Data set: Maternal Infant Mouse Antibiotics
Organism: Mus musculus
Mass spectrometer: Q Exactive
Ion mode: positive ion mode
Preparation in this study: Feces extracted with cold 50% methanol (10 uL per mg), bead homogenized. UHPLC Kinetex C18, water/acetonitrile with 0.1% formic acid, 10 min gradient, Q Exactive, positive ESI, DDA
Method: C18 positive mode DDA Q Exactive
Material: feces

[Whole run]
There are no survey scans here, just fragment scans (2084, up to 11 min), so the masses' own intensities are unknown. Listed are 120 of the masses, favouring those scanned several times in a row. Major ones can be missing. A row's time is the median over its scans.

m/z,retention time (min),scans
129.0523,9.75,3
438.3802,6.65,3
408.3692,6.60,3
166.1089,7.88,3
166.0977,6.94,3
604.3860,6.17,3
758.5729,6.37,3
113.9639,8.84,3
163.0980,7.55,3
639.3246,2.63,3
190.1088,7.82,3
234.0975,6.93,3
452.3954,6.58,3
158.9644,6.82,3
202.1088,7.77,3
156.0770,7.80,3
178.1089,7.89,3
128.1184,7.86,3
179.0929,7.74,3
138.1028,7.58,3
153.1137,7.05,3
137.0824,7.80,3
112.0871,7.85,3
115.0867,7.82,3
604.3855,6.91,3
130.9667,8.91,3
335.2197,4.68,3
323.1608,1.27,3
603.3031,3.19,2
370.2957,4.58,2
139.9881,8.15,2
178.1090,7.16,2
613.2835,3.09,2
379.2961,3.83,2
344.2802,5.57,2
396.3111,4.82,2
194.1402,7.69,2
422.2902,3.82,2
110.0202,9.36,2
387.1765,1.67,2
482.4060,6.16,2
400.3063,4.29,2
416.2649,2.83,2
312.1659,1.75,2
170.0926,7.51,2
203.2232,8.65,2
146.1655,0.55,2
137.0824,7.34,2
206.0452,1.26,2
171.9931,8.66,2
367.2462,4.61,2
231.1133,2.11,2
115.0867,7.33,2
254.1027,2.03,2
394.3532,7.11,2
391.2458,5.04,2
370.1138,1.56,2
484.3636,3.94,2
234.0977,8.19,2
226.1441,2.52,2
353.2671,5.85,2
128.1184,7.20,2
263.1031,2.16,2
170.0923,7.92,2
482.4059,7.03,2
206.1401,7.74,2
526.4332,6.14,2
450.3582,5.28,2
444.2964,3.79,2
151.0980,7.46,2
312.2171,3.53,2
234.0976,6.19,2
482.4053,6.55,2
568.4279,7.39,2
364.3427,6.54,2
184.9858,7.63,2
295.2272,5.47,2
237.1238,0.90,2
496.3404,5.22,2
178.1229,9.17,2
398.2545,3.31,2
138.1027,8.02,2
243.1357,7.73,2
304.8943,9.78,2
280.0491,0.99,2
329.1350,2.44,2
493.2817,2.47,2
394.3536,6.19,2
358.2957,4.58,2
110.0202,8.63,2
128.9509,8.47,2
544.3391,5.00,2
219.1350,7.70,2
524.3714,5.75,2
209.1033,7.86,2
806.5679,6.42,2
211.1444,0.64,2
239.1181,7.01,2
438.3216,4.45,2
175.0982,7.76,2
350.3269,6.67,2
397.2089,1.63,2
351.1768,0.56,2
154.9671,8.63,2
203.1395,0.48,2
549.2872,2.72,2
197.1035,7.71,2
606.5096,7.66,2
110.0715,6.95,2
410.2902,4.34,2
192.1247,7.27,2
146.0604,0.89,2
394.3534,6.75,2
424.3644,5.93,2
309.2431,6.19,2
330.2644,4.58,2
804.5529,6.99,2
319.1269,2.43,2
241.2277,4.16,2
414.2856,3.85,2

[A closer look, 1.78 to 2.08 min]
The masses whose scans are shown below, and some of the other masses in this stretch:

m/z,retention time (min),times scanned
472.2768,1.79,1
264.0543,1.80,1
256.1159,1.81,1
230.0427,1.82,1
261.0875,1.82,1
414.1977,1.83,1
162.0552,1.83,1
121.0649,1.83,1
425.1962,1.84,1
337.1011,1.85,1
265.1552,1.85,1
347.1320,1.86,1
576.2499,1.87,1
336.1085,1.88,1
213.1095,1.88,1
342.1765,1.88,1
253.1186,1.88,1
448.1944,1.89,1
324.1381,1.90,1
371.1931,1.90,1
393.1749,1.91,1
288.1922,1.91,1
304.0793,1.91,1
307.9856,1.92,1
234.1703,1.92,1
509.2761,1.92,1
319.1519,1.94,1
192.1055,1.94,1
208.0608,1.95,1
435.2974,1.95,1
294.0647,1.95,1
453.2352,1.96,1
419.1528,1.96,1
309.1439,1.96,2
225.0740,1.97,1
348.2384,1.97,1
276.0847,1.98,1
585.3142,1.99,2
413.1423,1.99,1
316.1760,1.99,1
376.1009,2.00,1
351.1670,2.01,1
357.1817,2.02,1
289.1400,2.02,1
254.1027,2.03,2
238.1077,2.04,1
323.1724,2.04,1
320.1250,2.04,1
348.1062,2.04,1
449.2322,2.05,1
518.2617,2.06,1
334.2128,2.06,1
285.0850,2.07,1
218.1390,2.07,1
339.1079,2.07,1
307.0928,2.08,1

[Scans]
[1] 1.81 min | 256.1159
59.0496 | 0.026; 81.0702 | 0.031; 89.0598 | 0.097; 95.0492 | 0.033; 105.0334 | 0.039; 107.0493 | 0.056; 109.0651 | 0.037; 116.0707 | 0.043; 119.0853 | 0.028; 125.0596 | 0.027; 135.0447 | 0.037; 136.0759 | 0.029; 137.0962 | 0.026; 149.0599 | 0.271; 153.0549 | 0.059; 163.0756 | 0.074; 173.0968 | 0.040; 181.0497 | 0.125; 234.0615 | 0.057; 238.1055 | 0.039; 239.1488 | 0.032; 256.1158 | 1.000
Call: The ion is C10H19NNaO5+. Another ion of the same compound would help confirm this. Estimated probability 0.93.
Peak assignments: 59.0496: C3H7O+; 81.0702: C6H9+; 89.0598: C4H9O2+; 95.0492: C6H7O+; 105.0334: C7H5O+; 107.0493: C7H7O+; 109.0651: C7H9O+; 116.0707: C5H10NO2+; 119.0853: C9H11+; 125.0596: C7H9O2+; 135.0447: C8H7O2+; 136.0759: C8H10NO+; 137.0962: C9H13O+; 149.0599: C9H9O2+; 153.0549: C8H9O3+; 163.0756: C10H11O2+; 238.1055: C10H17NNaO4+ (loss of H2O); 256.1158: C10H19NNaO5+ (precursor)

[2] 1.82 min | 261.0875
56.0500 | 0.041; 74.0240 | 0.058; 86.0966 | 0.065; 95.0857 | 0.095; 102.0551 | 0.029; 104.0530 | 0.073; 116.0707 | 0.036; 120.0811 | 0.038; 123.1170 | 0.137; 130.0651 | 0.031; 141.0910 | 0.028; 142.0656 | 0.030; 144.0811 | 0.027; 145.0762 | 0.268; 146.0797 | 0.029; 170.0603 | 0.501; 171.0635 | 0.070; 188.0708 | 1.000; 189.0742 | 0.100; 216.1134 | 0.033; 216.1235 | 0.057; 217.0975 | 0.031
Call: C13H13N2O4+; most likely C13H12N2O4 as [M+H]+. No structure assigned. Estimated probability 0.78.
Peak assignments: 56.0500: C3H6N+; 74.0240: C2H4NO2+; 145.0762: C9H9N2+; 170.0603: C11H8NO+ (loss of C2H5NO3); 188.0708: C11H10NO2+ (loss of C2H3NO2)
Structure candidates for C13H12N2O4 [M+H]+, most likely first: O=C(O)C1Cc2c([nH]c3ccccc23)C(C(=O)O)N1: 0.20; O=CC(=O)NC(Cc1c[nH]c2ccccc12)C(=O)O (in silico): 0.13; none of these: 0.67

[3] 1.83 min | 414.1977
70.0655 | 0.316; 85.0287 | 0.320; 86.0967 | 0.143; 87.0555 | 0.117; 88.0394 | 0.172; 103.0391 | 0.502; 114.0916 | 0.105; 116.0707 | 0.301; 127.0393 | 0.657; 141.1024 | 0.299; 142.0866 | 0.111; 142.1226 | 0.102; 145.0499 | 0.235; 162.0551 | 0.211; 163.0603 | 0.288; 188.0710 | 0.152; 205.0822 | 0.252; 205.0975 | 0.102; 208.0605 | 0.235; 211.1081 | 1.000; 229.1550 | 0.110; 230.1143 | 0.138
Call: The ion is C16H32NO11+. Estimated probability 0.99.
Peak assignments: 85.0287: C4H5O2+; 103.0391: C4H7O3+; 127.0393: C6H7O3+; 145.0499: C6H9O4+; 162.0551: C9H8NO2+; 163.0603: C6H11O5+; 188.0710: C11H10NO2+; 208.0605: C10H10NO4+

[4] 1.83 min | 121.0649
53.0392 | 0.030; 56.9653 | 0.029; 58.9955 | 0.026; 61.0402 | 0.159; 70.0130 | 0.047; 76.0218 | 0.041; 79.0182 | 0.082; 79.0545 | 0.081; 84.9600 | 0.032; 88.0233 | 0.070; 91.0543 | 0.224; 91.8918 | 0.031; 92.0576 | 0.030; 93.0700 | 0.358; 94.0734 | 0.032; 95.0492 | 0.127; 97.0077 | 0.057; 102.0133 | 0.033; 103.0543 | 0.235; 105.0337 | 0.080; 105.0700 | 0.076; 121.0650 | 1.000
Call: The ion is C8H9O+. Estimated probability 1.00.
Peak assignments: 53.0392: C4H5+ (loss of C4H4O); 79.0182: C5H3O+ (loss of C3H6); 79.0545: C6H7+ (loss of C2H2O); 91.0543: C7H7+ (loss of CH2O); 93.0700: C7H9+ (loss of CO); 95.0492: C6H7O+ (loss of C2H2); 103.0543: C8H7+ (loss of H2O); 105.0337: C7H5O+ (loss of CH4); 121.0650: C8H9O+ (precursor)

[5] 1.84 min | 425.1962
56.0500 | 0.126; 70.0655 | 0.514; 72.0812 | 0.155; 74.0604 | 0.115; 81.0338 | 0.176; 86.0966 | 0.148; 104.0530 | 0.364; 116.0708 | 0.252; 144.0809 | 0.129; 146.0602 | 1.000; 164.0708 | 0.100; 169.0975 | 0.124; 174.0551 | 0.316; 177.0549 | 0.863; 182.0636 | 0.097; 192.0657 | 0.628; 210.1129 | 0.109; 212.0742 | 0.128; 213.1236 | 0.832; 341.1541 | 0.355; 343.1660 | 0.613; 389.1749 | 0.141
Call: Precursor loses 2 H2O to 389.1749. Small ions: 169.0975 C8H13N2O2+, 144.0809 C10H10N+, 116.0708 C5H10NO2+, 86.0966 C5H12N+, 81.0338 C5H5O+, 74.0604 C3H8NO+, 72.0812 C4H10N+, 70.0655 C4H8N+, 56.0500 C3H6N+. Often a marker: 70.0655 (proline immonium); isomers are possible. Ranked ion formulas (unconfirmed): C17H33N2O8S+, score 0.11. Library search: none.

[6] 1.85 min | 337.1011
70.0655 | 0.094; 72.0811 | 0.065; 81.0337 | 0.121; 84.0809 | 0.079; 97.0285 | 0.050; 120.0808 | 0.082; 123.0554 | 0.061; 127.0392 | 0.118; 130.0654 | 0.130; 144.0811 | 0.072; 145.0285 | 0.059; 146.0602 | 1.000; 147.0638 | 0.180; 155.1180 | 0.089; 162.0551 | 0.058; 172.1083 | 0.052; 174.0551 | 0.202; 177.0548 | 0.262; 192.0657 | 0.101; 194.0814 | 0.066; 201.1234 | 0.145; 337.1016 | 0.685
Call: Small ions: 172.1083 C7H14N3O2+, 155.1180 C8H15N2O+, 144.0811 C10H10N+, 130.0654 C9H8N+, 127.0392 C6H7O3+, 123.0554 C6H7N2O+, 120.0808 C8H10N+, 97.0285 C5H5O2+, 84.0809 C5H10N+, 81.0337 C5H5O+, 72.0811 C4H10N+, 70.0655 C4H8N+. Ranked ion formulas (unconfirmed): C13H18N2NaO7+, score 0.29. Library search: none.

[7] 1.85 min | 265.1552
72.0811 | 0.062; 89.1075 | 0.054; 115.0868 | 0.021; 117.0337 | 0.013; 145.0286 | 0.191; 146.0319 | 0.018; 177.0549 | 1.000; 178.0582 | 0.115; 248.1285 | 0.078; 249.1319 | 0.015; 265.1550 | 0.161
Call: Level 2: Feruloylputrescine | C14H20N2O3 | [M+H]+ | COc1cc(C=CC(=O)NCCCCN)ccc1O.
Peak assignments: 72.0811: C4H10N+ (*CCCCN); 89.1075: C4H13N2+ (*NCCCCN); 115.0868: C5H11N2O+ (*C(=O)NCCCCN); 117.0337: C8H5O+; 145.0286: C9H5O2+; 177.0549: C10H9O3+ feruloyl acylium; 248.1285: C14H18NO3+ (loss of NH3); 265.1550: C14H21N2O3+ (precursor)

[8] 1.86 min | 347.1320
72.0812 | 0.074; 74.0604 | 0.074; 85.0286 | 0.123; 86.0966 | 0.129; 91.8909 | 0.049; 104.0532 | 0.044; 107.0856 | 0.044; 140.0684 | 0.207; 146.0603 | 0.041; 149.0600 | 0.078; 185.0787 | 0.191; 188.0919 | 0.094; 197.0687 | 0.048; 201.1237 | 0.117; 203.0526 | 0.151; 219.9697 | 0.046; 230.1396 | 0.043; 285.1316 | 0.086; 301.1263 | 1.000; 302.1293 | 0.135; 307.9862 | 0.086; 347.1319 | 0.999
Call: Precursor loses CH2O2 to 301.1263, C6H10O5 to 185.0787. Small ions: 86.0966 C5H12N+, 85.0286 C4H5O2+, 74.0604 C3H8NO+, 72.0812 C4H10N+. No confident formula. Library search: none.

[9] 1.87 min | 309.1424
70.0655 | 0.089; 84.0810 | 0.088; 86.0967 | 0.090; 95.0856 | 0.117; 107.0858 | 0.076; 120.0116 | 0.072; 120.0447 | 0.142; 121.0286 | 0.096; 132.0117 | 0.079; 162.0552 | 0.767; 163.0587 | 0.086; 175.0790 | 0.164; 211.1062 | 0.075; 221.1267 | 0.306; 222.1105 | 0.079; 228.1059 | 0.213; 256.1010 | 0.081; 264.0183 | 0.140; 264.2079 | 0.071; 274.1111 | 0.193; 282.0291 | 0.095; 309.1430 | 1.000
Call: Small ions: 107.0858 C8H11+, 95.0856 C7H11+, 86.0967 C5H12N+, 84.0810 C5H10N+, 70.0655 C4H8N+. No confident formula. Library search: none.

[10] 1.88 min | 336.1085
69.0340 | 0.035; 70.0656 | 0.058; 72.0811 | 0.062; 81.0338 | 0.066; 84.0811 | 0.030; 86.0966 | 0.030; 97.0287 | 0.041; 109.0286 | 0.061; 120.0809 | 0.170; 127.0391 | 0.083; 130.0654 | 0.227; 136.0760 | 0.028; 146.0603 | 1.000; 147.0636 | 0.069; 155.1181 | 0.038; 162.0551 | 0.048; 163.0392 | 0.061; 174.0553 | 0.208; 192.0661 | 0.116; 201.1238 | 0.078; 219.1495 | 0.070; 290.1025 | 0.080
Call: The ion is C16H18NO7+. Estimated probability 1.00.
Peak assignments: 70.0656: C4H8N+; 72.0811: C4H10N+; 81.0338: C5H5O+; 97.0287: C5H5O2+; 109.0286: C6H5O2+; 120.0809: C8H10N+; 127.0391: C6H7O3+; 130.0654: C9H8N+; 146.0603: C9H8NO+; 162.0551: C9H8NO2+; 163.0392: C9H7O3+; 174.0553: C10H8NO2+; 192.0661: C10H10NO3+; 290.1025: C15H16NO5+ (loss of CH2O2)
Structure candidates for C16H19NO8 [M+H-H2O]+, most likely first: 2-oxindole-3-acetyl-glucose, O=C(CC1C(=O)Nc2ccccc21)OC1OC(CO)C(O)C(O)C1O: 0.08; O=C(CC1C(=O)Nc2ccccc21)OCC1OC(O)C(O)C(O)C1O (in silico): 0.05; none of these: 0.87

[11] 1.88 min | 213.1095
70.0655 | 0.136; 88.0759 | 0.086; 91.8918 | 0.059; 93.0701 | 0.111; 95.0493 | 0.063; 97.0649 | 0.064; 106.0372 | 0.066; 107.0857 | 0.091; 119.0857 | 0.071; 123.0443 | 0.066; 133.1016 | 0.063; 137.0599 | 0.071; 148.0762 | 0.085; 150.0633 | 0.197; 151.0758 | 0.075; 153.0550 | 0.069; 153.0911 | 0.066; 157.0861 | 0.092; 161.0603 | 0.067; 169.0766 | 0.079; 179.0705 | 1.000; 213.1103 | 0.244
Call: Small ions: 157.0861 C8H13O3+, 153.0550 C8H9O3+, 137.0599 C8H9O2+, 88.0759 C4H10NO+, 70.0655 C4H8N+. No confident formula. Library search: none.

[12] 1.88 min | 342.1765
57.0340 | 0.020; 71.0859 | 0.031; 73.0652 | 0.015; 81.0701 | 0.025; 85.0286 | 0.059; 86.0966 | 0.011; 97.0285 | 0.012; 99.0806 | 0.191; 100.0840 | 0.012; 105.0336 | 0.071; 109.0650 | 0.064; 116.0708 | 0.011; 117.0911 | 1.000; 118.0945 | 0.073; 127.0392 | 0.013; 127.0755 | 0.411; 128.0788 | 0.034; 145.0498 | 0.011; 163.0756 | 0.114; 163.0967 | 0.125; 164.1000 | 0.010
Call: C13H28NO9+; most likely C13H24O9 as [M+NH4]+. No structure assigned. Estimated probability 0.97.
Peak assignments: 85.0286: C4H5O2+; 99.0806: C6H11O+; 105.0336: C7H5O+; 109.0650: C7H9O+; 117.0911: C6H13O2+; 127.0755: C7H11O2+; 163.0756: C10H11O2+; 163.0967: C7H15O4+

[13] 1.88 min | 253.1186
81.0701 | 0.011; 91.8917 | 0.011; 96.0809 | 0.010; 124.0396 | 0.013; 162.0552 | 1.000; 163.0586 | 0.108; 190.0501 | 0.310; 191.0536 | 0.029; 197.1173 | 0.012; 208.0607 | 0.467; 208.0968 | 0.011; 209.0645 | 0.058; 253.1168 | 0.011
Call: C12H17N2O4+; most likely C12H13NO4 as [M+NH4]+. No structure assigned. Estimated probability 0.85.
Peak assignments: 162.0552: C9H8NO2+ (loss of C3H9NO2); 190.0501: C10H8NO3+; 208.0607: C10H10NO4+ (loss of C2H7N); 253.1168: C12H17N2O4+ (precursor)

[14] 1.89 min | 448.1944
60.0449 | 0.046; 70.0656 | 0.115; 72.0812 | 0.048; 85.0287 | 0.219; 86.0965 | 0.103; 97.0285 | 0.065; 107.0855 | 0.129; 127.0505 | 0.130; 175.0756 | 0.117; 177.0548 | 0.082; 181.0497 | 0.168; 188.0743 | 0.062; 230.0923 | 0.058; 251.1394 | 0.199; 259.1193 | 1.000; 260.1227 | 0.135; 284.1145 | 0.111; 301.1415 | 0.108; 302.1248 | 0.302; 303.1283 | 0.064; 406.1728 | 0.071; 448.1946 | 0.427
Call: Tentative composition C19H26N7O6+. Estimated probability 0.50.
Peak assignments: 60.0449: C2H6NO+; 70.0656: C4H8N+; 72.0812: C4H10N+; 85.0287: C4H5O2+; 86.0965: C5H12N+; 97.0285: C5H5O2+; 107.0855: C8H11+; 127.0505: C5H7N2O2+; 175.0756: C11H11O2+; 177.0548: C10H9O3+; 181.0497: C9H9O4+; 230.0923: C12H12N3O2+; 251.1394: C13H19N2O3+; 259.1193: C13H15N4O2+; 284.1145: C14H14N5O2+; 301.1415: C14H17N6O2+; 302.1248: C14H16N5O3+; 406.1728: C18H24N5O6+ (loss of CH2N2); 448.1946: C19H26N7O6+ (precursor)

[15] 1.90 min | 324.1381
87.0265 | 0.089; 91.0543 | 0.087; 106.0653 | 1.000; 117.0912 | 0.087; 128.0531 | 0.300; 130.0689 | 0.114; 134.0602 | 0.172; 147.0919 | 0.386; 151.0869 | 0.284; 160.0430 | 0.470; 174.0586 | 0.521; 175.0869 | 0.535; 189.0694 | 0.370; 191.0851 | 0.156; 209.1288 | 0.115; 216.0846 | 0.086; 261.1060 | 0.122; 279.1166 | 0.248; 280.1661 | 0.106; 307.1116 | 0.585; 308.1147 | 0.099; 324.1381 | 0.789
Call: Likely CC1(C)SC(CNC(=O)C(N)c2ccccc2)NC1C(=O)O (C15H21N3O3S, [M+H]+). Estimated probability 0.71.
Peak assignments: 87.0265: C4H7S+; 91.0543: C7H7+ benzyl/tropylium; 106.0653: C7H8N+ (*C(N)c1ccccc1); 117.0912: C6H13O2+; 128.0531: C6H10NS+; 130.0689: C6H12NS+; 134.0602: C8H8NO+ (*C(=O)C(N)c1ccccc1); 147.0919: C9H11N2+; 151.0869: C8H11N2O+ (*NC(=O)C(N)c1ccccc1); 160.0430: C6H10NO2S+ (*C1NC(C(=O)O)C(C)(C)S1); 174.0586: C7H12NO2S+ (*CC1NC(C(=O)O)C(C)(C)S1); 175.0869: C10H11N2O+; 189.0694: C7H13N2O2S+ (*NCC1NC(C(=O)O)C(C)(C)S1); 191.0851: C7H15N2O2S+ (*NCC1NC(C(=O)O)C(C)(C)S1); 209.1288: C11H17N2O2+; 216.0846: C13H14NS+; 261.1060: C14H17N2OS+ (loss of CH5NO2); 279.1166: C14H19N2O2S+ (loss of CH3NO); 280.1661: C14H22N3O3+ (loss of CS); 307.1116: C15H19N2O3S+ (loss of NH3); 324.1381: C15H22N3O3S+ (precursor)
Structure candidates for C15H21N3O3S [M+H]+, most likely first: CC1(C)SC(CNC(=O)C(N)c2ccccc2)NC1C(=O)O: 0.71; none of these: 0.29

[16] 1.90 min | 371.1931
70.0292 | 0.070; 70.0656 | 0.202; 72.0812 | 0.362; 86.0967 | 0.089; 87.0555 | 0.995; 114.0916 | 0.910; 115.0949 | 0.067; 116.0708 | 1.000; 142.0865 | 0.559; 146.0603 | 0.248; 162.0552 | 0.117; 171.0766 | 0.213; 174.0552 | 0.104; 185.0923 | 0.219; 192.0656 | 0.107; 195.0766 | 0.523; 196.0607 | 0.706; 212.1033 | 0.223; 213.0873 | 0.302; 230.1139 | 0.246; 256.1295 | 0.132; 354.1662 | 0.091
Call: C16H27N4O6+; most likely C16H26N4O6 as [M+H]+. No structure assigned. Estimated probability 0.98.
Peak assignments: 70.0292: C3H4NO+; 70.0656: C4H8N+; 72.0812: C4H10N+; 86.0967: C5H12N+; 87.0555: C3H7N2O+; 114.0916: C6H12NO+; 116.0708: C5H10NO2+; 142.0865: C7H12NO2+; 146.0603: C9H8NO+; 162.0552: C9H8NO2+; 171.0766: C7H11N2O3+; 174.0552: C10H8NO2+; 185.0923: C8H13N2O3+; 192.0656: C10H10NO3+; 195.0766: C9H11N2O3+; 196.0607: C9H10NO4+; 212.1033: C9H14N3O3+; 213.0873: C9H13N2O4+; 230.1139: C9H16N3O4+; 256.1295: C11H18N3O4+; 354.1662: C16H24N3O6+ (loss of NH3)
Structure candidates for C16H26N4O6 [M+H]+, most likely first: CC(=O)NC(C(=O)NC(CC(N)=O)C(=O)N1CCCC1C(=O)O)C(C)C (in silico): 0.10; none of these: 0.90

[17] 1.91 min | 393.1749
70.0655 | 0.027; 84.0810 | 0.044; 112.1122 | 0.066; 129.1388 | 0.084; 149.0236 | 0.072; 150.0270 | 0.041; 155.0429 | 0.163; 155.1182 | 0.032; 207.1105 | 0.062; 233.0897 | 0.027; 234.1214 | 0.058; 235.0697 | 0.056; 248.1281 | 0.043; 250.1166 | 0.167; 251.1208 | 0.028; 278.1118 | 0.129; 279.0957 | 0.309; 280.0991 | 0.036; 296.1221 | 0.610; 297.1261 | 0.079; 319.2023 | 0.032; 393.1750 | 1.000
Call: Elutes with scan 16, and together they fit one molecule, C16H26N4O6, as [M+H]+ there and [M+Na]+ here. So this ion is probably C16H26N4NaO6+.
Peak assignments: 70.0655: C4H8N+; 84.0810: C5H10N+; 112.1122: C7H14N+; 129.1388: C7H17N2+; 149.0236: C8H5O3+; 150.0270: C4H5N3NaO2+; 155.0429: C4H8N2NaO3+; 155.1182: C8H15N2O+; 207.1105: C9H16N2NaO2+; 233.0897: C10H14N2NaO3+; 234.1214: C10H17N3NaO2+; 235.0697: C9H12N2NaO4+; 248.1281: C14H18NO3+; 250.1166: C10H17N3NaO3+; 278.1118: C11H17N3NaO4+; 279.0957: C11H16N2NaO5+; 296.1221: C11H19N3NaO5+ (loss of C5H7NO); 393.1750: C16H26N4NaO6+ (precursor)

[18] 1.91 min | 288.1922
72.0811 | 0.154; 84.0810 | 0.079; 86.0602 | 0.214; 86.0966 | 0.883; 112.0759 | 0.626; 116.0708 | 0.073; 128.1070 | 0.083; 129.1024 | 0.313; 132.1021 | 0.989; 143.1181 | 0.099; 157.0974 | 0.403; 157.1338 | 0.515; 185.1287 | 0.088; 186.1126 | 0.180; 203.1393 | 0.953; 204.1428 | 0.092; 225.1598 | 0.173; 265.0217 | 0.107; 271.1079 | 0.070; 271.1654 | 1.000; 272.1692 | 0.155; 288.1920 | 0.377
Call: C13H26N3O4+; most likely C13H25N3O4 as [M+H]+. No structure assigned. Estimated probability 0.96.
Peak assignments: 72.0811: C4H10N+; 84.0810: C5H10N+; 86.0602: C4H8NO+; 86.0966: C5H12N+; 112.0759: C6H10NO+; 116.0708: C5H10NO2+; 128.1070: C7H14NO+; 129.1024: C6H13N2O+; 132.1021: C6H14NO2+; 143.1181: C7H15N2O+; 157.0974: C7H13N2O2+; 157.1338: C8H17N2O+; 185.1287: C9H17N2O2+; 186.1126: C9H16NO3+; 203.1393: C9H19N2O3+ (loss of C4H7NO); 225.1598: C12H21N2O2+ (loss of CH5NO2); 271.1654: C13H23N2O4+ (loss of NH3); 288.1920: C13H26N3O4+ (precursor)

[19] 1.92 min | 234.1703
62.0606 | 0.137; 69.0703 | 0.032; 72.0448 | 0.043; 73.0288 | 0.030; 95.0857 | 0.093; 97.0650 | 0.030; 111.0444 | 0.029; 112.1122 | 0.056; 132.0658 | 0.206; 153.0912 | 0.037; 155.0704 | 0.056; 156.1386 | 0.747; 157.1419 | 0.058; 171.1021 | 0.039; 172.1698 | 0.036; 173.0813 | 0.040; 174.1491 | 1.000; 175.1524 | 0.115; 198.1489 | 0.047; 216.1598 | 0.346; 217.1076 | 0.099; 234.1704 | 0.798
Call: The ion is C11H24NO4+. Estimated probability 1.00.
Peak assignments: 62.0606: C2H8NO+; 72.0448: C3H6NO+; 95.0857: C7H11+; 112.1122: C7H14N+; 132.0658: C5H10NO3+; 156.1386: C9H18NO+ (loss of C2H6O3); 174.1491: C9H20NO2+ (loss of C2H4O2); 198.1489: C11H20NO2+ (loss of 2 H2O); 216.1598: C11H22NO3+ (loss of H2O); 234.1704: C11H24NO4+ (precursor)

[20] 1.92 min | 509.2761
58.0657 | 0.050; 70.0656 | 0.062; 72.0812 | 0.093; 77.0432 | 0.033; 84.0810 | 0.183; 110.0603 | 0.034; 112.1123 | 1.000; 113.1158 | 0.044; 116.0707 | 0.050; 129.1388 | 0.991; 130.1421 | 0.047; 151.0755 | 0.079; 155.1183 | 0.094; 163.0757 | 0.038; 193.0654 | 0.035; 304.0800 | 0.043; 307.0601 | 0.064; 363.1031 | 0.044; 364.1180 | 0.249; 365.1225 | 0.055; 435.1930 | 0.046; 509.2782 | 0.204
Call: Small ions: 155.1183 C8H15N2O+, 151.0755 C9H11O2+, 129.1388 C7H17N2+, 116.0707 C5H10NO2+, 112.1123 C7H14N+, 84.0810 C5H10N+, 72.0812 C4H10N+, 70.0656 C4H8N+. Often a marker: 84.0810 (lysine or pipecolate immonium); isomers are possible. No confident formula. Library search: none.

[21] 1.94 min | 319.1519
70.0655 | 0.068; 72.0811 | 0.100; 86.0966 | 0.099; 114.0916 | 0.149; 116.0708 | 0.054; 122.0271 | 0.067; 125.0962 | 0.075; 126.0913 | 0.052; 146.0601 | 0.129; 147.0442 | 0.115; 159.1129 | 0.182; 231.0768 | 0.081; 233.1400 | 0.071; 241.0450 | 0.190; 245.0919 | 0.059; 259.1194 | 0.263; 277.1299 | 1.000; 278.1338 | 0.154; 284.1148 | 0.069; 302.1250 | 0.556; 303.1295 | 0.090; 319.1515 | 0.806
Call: Tentative composition C14H19N6O3+. This scan alone may not settle the call. Estimated probability 0.75.
Peak assignments: 70.0655: C4H8N+; 72.0811: C4H10N+; 86.0966: C5H12N+; 114.0916: C6H12NO+; 116.0708: C5H10NO2+; 125.0962: C8H13O+; 126.0913: C7H12NO+; 146.0601: C9H8NO+; 147.0442: C9H7O2+; 159.1129: C7H15N2O2+; 231.0768: C12H11N2O3+ (loss of C2H8N4); 233.1400: C12H17N4O+ (loss of C2H2N2O2); 259.1194: C13H15N4O2+ (loss of CH4N2O); 277.1299: C13H17N4O3+ (loss of CH2N2); 284.1148: C14H14N5O2+ (loss of H2O + NH3); 302.1250: C14H16N5O3+ (loss of NH3); 319.1515: C14H19N6O3+ (precursor)

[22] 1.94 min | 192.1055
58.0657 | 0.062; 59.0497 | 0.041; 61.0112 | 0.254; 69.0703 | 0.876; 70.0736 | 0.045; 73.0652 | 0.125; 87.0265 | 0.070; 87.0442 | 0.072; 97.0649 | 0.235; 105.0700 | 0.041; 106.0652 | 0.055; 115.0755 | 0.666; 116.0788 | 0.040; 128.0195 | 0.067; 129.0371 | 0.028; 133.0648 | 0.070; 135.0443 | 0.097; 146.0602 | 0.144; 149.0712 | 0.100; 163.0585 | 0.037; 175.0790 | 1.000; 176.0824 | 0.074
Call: The ion is C8H18NO2S+. Estimated probability 1.00.
Peak assignments: 58.0657: C3H8N+; 59.0497: C3H7O+; 61.0112: C2H5S+; 69.0703: C5H9+; 73.0652: C4H9O+; 87.0265: C4H7S+; 87.0442: C4H7O2+; 97.0649: C6H9O+; 105.0700: C8H9+; 106.0652: C7H8N+; 115.0755: C6H11O2+ (loss of C2H7NS); 175.0790: C8H15O2S+ (loss of NH3)

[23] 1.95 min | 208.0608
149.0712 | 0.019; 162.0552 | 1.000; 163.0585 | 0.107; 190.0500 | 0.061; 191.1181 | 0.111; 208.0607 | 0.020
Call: The ion is C10H10NO4+. Estimated probability 0.99.
Peak assignments: 162.0552: C9H8NO2+ (loss of CH2O2); 190.0500: C10H8NO3+ (loss of H2O); 208.0607: C10H10NO4+ (precursor)

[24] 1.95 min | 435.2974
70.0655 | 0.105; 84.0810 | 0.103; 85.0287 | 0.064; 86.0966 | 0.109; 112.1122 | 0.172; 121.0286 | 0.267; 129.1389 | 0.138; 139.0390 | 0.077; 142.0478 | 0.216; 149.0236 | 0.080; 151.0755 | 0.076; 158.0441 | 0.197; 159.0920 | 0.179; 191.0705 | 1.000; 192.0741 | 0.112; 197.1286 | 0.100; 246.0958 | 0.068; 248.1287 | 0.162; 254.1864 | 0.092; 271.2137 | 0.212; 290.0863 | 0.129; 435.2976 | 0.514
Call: Small ions: 159.0920 C10H11N2+, 151.0755 C9H11O2+, 139.0390 C7H7O3+, 129.1389 C7H17N2+, 112.1122 C7H14N+, 86.0966 C5H12N+, 85.0287 C4H5O2+, 84.0810 C5H10N+, 70.0655 C4H8N+. Often a marker: 159.0920 (tryptophan immonium); isomers are possible. Ranked ion formulas (unconfirmed): C23H39N4O4+, score 0.44. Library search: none.

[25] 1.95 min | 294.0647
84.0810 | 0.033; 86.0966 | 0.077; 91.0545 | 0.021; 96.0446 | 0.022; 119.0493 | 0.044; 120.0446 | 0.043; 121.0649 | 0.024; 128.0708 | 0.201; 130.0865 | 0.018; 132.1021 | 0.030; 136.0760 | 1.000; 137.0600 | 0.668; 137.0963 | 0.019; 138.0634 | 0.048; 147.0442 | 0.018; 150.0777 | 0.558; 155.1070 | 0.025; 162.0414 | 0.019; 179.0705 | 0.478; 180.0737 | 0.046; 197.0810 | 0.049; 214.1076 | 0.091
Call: Small ions: 150.0777 C6H8N5+, 137.0600 C8H9O2+, 136.0760 C8H10NO+, 128.0708 C6H10NO2+, 86.0966 C5H12N+. Often a marker: 136.0760 (tyrosine immonium); isomers are possible. No confident formula. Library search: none.

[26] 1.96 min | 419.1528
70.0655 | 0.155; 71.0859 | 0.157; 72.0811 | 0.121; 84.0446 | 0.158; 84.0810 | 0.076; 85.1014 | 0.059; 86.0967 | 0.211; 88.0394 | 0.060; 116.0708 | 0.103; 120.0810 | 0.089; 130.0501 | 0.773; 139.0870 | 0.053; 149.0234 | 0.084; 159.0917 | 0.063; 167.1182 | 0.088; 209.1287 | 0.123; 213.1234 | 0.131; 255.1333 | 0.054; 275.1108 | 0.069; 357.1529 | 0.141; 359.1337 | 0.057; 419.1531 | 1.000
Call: Ranked ion formulas (unconfirmed): C14H23N6O9+, score 0.50. If right, neutral C14H22N6O9, [M+H]+. If C14H23N6O9+: peaks explained: 357.1529 C13H21N6O6+, 275.1108 C8H15N6O5+, 213.1234 C10H17N2O3+, 209.1287 C11H17N2O2+, 167.1182 C9H15N2O+, 159.0917 C10H11N2+, 149.0234 C8H5O3+, 139.0870 C7H11N2O+, 130.0501 C5H8NO3+, 120.0810 C8H10N+, 116.0708 C5H10NO2+, 88.0394 C3H6NO2+, 86.0967 C5H12N+, 85.1014 C6H13+, 84.0810 C5H10N+, 84.0446 C4H6NO+, 72.0811 C4H10N+, 71.0859 C5H11+, 70.0655 C4H8N+. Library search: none.

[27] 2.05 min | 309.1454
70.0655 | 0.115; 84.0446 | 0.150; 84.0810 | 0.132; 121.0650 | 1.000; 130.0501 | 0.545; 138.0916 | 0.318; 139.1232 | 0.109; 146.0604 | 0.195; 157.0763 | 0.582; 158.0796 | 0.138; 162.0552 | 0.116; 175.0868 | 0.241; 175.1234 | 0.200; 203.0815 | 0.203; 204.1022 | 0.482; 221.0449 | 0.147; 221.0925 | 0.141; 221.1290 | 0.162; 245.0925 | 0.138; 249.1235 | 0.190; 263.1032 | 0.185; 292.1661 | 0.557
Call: C15H21N2O5+; most likely C15H20N2O5 as [M+H]+. No structure assigned. Estimated probability 0.98.
Peak assignments: 70.0655: C4H8N+; 84.0446: C4H6NO+; 84.0810: C5H10N+; 121.0650: C8H9O+; 130.0501: C5H8NO3+; 138.0916: C8H12NO+; 139.1232: C8H15N2+; 146.0604: C9H8NO+; 157.0763: C10H9N2+; 162.0552: C9H8NO2+; 175.0868: C10H11N2O+; 175.1234: C11H15N2+; 203.0815: C11H11N2O2+; 204.1022: C12H14NO2+; 221.0449: C11H9O5+ (loss of C4H12N2); 221.0925: C11H13N2O3+ (loss of C4H8O2); 221.1290: C12H17N2O2+ (loss of C3H4O3); 245.0925: C13H13N2O3+; 249.1235: C13H17N2O3+ (loss of C2H4O2); 263.1032: C13H15N2O4+ (loss of C2H6O)
Structure candidates for C15H20N2O5 [M+H]+, most likely first: CC(=O)NC(CCC(=O)O)C(=O)NCCc1ccc(O)cc1: 0.25; CC(=O)NC(CCC(=O)NCCc1ccc(O)cc1)C(=O)O (in silico): 0.14; none of these: 0.61

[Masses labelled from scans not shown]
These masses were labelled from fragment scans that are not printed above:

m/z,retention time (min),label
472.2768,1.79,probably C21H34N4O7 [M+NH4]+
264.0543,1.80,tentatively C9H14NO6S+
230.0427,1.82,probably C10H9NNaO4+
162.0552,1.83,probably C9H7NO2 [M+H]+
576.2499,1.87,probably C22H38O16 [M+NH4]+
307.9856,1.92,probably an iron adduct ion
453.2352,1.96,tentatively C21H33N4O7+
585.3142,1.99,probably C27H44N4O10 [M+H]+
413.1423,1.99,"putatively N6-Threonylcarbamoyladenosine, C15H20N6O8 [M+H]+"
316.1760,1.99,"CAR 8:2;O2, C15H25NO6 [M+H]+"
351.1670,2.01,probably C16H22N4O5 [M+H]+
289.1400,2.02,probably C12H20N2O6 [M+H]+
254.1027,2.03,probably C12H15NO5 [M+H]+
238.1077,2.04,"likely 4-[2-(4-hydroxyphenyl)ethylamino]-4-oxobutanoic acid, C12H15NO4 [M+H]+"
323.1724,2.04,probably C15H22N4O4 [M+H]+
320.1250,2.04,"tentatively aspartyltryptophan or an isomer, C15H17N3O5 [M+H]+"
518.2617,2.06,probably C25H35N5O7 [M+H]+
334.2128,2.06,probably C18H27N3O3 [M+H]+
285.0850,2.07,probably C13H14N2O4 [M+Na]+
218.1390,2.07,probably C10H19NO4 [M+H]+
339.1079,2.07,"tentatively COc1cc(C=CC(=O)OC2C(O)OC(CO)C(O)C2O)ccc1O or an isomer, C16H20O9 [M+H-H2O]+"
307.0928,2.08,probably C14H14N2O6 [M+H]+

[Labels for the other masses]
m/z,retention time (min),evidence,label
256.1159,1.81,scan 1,probably C10H19NNaO5+
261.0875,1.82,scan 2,probably C13H12N2O4 [M+H]+
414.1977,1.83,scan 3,C16H32NO11+
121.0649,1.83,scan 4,C8H9O+
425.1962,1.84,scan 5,unknown
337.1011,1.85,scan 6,unknown
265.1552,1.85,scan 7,"putatively Feruloylputrescine, C14H20N2O3 [M+H]+"
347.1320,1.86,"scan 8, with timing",probably [M+Na]+ of the molecule that gives 342.1765 (C13H24O9)
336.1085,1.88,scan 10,C16H18NO7+
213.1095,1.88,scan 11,unknown
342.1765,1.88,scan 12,probably C13H24O9 [M+NH4]+
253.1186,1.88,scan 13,probably C12H13NO4 [M+NH4]+
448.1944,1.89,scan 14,tentatively C19H26N7O6+
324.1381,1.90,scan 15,"likely CC1(C)SC(CNC(=O)C(N)c2ccccc2)NC1C(=O)O, C15H21N3O3S [M+H]+"
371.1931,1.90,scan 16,probably C16H26N4O6 [M+H]+
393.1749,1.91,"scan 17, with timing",probably [M+Na]+ of the molecule that gives 371.1931 (C16H26N4O6)
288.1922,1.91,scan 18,probably C13H25N3O4 [M+H]+
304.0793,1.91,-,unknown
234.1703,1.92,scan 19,C11H24NO4+
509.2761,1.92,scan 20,unknown
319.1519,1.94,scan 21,tentatively C14H19N6O3+
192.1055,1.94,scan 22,C8H18NO2S+
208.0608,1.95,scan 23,C10H10NO4+
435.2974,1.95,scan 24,unknown
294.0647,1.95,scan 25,unknown
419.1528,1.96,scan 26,unknown
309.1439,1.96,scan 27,probably C15H20N2O5 [M+H]+
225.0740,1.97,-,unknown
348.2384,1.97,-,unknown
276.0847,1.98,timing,probably [M+Na]+ of the molecule that gives 254.1027 (C12H15NO5)
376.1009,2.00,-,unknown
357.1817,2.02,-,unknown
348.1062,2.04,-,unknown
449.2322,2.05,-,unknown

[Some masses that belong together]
- At 1.88 min, 2 masses probably come from one molecule, C13H24O9: 342.1765 [M+NH4]+ and 347.1320 [M+Na]+.
- At 1.90 min, 2 masses probably come from one molecule, C16H26N4O6: 371.1931 [M+H]+ and 393.1749 [M+Na]+.
- At 2.03 min, 2 masses probably come from one molecule, C12H15NO5: 254.1027 [M+H]+ and 276.0847 [M+Na]+.